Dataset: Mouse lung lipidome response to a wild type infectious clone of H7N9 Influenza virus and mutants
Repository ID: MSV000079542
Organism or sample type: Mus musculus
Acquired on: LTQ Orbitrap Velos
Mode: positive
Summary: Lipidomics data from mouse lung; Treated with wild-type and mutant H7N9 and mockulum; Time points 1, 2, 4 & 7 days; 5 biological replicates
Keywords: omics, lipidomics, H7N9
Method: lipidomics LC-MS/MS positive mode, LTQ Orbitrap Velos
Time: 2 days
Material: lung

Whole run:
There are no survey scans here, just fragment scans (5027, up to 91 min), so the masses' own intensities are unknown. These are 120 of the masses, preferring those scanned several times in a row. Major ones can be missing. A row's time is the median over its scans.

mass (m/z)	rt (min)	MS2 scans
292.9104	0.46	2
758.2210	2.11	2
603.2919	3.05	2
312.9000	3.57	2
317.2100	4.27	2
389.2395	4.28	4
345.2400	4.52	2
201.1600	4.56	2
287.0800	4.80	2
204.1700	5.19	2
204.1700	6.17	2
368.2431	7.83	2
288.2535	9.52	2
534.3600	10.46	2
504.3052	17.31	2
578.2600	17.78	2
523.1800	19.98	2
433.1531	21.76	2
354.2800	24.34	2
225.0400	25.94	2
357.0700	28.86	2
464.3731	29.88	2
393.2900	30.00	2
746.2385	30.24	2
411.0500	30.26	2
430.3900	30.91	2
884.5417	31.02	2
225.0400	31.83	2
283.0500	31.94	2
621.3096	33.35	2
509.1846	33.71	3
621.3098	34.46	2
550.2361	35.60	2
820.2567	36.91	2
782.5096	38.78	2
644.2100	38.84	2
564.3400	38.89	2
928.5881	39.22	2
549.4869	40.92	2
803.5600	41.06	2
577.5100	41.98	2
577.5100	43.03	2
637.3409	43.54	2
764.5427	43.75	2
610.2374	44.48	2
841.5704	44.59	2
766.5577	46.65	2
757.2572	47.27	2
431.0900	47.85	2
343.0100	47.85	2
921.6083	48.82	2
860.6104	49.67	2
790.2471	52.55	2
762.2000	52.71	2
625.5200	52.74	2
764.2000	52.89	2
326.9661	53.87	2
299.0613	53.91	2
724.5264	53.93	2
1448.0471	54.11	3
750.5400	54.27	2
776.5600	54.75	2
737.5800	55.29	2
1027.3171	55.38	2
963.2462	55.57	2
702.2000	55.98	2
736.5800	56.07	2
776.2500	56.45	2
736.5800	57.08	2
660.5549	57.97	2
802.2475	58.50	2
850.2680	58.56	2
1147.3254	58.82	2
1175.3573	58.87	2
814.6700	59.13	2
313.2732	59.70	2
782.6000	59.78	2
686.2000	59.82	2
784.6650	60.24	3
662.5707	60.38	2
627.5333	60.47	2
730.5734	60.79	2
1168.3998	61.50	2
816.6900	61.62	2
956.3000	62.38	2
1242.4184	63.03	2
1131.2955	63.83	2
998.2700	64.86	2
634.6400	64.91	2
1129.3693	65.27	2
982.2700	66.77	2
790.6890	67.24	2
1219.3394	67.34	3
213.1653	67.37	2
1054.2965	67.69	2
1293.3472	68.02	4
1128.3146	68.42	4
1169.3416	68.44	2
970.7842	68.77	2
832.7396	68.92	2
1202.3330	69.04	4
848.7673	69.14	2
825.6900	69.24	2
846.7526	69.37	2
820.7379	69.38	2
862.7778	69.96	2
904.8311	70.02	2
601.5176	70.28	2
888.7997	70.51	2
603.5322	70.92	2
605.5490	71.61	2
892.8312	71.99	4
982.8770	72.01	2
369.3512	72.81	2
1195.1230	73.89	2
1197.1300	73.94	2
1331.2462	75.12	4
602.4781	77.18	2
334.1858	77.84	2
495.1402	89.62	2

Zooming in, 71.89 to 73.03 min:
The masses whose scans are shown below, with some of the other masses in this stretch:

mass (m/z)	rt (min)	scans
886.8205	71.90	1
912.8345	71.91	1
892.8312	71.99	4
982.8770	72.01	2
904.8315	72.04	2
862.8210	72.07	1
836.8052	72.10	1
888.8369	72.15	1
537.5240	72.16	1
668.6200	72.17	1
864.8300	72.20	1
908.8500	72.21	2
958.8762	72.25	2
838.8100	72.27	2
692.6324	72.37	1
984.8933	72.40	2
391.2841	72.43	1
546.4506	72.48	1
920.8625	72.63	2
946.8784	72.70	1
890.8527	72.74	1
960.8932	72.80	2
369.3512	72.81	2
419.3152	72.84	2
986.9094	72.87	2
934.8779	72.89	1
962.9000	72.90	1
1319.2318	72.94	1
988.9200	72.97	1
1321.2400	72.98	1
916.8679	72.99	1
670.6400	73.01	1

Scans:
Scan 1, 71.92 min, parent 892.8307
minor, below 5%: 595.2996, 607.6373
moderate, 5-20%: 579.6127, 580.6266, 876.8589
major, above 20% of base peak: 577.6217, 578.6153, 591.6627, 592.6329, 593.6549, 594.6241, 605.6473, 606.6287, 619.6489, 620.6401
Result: Ion formula probably C56H110NO6+.

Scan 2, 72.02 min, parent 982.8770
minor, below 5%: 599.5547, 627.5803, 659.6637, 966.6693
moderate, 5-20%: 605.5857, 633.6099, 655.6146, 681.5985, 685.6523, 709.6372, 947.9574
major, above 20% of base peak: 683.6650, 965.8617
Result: Ion formula probably C63H116NO6+.

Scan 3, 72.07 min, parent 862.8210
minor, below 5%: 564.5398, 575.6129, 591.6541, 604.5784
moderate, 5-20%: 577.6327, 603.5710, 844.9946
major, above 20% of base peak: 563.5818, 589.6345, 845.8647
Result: Composition C55H108NO5+; not identified further. This scan alone may not settle the call.

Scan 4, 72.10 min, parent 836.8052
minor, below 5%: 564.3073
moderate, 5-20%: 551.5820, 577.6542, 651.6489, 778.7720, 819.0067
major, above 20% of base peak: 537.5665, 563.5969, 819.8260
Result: Ion formula probably C53H106NO5+. This scan alone may not settle the call.

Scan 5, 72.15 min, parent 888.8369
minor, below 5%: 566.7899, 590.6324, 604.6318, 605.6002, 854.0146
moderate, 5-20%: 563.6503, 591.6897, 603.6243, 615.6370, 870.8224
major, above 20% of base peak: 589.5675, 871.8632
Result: Ion formula probably C57H110NO5+.

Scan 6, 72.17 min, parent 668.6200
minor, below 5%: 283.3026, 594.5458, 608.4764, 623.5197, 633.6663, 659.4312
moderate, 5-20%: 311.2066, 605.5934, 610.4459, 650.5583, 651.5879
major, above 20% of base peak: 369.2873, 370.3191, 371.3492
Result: Ion formula probably C41H82NO5+. This scan alone may not settle the call.

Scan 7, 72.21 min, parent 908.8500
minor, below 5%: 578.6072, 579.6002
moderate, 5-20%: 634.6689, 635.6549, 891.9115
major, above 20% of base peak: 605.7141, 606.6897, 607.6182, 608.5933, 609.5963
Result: Ion formula probably C57H112NO6+. The selected precursor is its M+2 isotope peak.

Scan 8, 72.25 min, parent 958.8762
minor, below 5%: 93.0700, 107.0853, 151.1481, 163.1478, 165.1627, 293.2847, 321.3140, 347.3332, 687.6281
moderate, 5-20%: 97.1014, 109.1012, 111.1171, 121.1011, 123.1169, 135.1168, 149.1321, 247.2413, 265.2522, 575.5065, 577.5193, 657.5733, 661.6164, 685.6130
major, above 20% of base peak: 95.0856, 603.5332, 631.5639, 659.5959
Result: Lipid: TG 58:3 (C61H112O6, [M+NH4]+).
Assigned peaks: 687.6281 C45H83O4+; 685.6130 C45H81O4+; 659.5959 C43H79O4+; 631.5639 C41H75O4+; 603.5332 C39H71O4+; 577.5193 C37H69O4+; 321.3140 C22H41O+; 293.2847 C20H37O+; 265.2522 C18H33O+; 247.2413 C18H31+; 163.1478 C12H19+; 149.1321 C11H17+; 135.1168 C10H15+; 123.1169 C9H15+; 121.1011 C9H13+; 111.1171 C8H15+; 109.1012 C8H13+; 107.0853 C8H11+; 97.1014 C7H13+; 95.0856 C7H11+; 93.0700 C7H9+

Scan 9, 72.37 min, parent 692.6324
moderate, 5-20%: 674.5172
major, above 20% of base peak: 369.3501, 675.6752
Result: [M+NH4]+ of CE 20:3, C47H78O2 (rule-based lipid annotation).
Assigned peaks: 369.3501 C27H45+

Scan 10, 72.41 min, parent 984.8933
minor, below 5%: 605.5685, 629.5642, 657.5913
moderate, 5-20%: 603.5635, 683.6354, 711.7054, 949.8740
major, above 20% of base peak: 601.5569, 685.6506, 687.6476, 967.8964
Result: Composition C63H118NO6+; not identified further. Estimated probability 1.00.
Assigned peaks: 967.8964 C63H117NO5+•; 687.6476 C42H87O6+; 685.6506 C46H85O3+; 683.6354 C46H83O3+; 601.5569 C40H73O3+

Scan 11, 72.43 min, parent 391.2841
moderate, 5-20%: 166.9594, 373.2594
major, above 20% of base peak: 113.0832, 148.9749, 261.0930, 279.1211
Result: Ion formula probably C24H39O4+. This scan alone may not settle the call. Much of the strong signal is not assigned to this ion.

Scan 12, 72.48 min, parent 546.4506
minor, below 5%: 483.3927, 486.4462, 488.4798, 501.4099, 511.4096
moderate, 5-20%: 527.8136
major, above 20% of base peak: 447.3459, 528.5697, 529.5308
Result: Ion formula probably C34H60NO4+. Estimated probability 0.79.
Assigned peaks: 447.3459 C28H47O4+ loss of C6H13N

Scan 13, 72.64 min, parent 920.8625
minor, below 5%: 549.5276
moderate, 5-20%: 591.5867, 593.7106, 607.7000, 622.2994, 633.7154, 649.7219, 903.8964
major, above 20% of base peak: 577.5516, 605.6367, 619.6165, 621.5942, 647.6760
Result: Ion formula probably C58H114NO6+.

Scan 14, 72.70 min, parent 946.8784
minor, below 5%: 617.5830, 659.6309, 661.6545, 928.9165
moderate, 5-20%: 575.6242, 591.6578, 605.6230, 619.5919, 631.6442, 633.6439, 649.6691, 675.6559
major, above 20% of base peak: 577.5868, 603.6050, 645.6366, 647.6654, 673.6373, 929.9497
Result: Ion formula probably C60H116NO6+.

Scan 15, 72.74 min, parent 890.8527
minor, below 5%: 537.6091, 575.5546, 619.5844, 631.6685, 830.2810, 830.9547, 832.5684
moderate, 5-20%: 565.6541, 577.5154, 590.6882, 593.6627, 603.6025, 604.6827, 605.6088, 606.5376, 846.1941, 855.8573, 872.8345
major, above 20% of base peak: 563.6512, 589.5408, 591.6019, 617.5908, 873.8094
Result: Ion formula probably C57H112NO5+.

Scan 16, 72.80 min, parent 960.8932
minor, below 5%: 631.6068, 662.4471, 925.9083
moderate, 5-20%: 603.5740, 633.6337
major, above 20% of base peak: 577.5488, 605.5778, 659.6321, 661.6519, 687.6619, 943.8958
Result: Ion formula probably C61H118NO6+.

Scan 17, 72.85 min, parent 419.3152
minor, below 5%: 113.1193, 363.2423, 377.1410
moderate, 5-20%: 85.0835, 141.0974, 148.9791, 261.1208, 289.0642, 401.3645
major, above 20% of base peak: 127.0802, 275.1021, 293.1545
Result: Composition C26H43O4+; not identified further. This scan alone may not settle the call. Much of the strong signal is not assigned to this ion.

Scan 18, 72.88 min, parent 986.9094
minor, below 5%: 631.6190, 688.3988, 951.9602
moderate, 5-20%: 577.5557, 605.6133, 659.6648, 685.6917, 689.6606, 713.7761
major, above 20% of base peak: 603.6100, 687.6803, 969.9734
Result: Ion formula probably C63H120NO6+.

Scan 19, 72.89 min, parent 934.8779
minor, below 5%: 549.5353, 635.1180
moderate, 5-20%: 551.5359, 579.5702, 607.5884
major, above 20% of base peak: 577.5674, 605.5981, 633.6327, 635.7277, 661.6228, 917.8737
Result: Composition C59H116NO6+; not identified further.

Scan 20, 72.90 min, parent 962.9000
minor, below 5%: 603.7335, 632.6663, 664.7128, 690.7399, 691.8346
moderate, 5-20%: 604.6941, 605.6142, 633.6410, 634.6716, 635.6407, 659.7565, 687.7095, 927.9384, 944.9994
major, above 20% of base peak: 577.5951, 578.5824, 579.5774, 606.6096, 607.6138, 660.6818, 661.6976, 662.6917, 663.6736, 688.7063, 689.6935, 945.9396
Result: Ion formula probably C61H118NO6+. The selected precursor is its M+2 isotope peak.

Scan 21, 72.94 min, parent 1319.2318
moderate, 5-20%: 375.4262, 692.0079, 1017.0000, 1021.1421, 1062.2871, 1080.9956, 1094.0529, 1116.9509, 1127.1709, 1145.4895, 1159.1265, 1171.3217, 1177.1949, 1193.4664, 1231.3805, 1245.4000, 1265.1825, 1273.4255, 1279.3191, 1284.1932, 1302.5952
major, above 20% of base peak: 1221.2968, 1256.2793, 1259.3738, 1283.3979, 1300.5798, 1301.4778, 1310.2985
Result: Ion formula probably C90H160NO4+. This ion alone may not settle the call.

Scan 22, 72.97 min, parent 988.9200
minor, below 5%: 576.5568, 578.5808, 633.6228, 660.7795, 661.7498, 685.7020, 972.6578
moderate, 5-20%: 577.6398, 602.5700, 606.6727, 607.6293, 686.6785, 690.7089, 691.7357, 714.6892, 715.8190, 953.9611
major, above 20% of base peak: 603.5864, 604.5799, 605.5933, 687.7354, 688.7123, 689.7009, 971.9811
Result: Ion formula probably C63H122NO6+. This scan alone may not settle the call.

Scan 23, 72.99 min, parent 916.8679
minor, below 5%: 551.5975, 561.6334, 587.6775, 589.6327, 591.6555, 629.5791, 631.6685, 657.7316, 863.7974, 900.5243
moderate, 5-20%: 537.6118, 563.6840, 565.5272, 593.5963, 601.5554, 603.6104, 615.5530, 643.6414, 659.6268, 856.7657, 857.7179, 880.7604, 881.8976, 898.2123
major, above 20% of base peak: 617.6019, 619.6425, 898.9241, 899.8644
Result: Ion formula probably C59H114NO5+.

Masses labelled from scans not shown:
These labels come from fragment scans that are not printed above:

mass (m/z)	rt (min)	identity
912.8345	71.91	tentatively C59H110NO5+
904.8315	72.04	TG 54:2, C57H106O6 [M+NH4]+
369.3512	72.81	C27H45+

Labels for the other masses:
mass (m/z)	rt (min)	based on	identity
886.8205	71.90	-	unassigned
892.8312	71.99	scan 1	tentatively C56H110NO6+
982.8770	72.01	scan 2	tentatively C63H116NO6+
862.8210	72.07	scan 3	probably C55H108NO5+
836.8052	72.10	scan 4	tentatively C53H106NO5+
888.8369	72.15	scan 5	tentatively C57H110NO5+
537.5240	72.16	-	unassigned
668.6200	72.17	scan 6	tentatively C41H82NO5+
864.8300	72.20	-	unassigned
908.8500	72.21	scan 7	perhaps an isotope peak of C57H112NO6+
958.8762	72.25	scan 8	TG 58:3, C61H112O6 [M+NH4]+
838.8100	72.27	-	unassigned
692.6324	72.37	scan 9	CE 20:3, C47H78O2 [M+NH4]+
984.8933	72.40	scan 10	C63H118NO6+
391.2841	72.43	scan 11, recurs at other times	tentatively C24H39O4+ (the spectrum may be mixed) (perhaps background, or a peak's tail)
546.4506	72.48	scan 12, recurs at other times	tentatively C34H60NO4+ (perhaps background, or a peak's tail)
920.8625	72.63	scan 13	tentatively C58H114NO6+
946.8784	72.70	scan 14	tentatively C60H116NO6+
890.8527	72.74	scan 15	tentatively C57H112NO5+
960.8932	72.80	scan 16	tentatively C61H118NO6+
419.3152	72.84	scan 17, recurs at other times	probably C26H43O4+ (the spectrum may be mixed) (perhaps background, or a peak's tail)
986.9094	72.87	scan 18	tentatively C63H120NO6+
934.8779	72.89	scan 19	probably C59H116NO6+
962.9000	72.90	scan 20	perhaps an isotope peak of C61H118NO6+
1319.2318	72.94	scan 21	tentatively C90H160NO4+
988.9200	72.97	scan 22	tentatively C63H122NO6+
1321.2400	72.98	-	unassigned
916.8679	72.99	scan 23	tentatively C59H114NO5+
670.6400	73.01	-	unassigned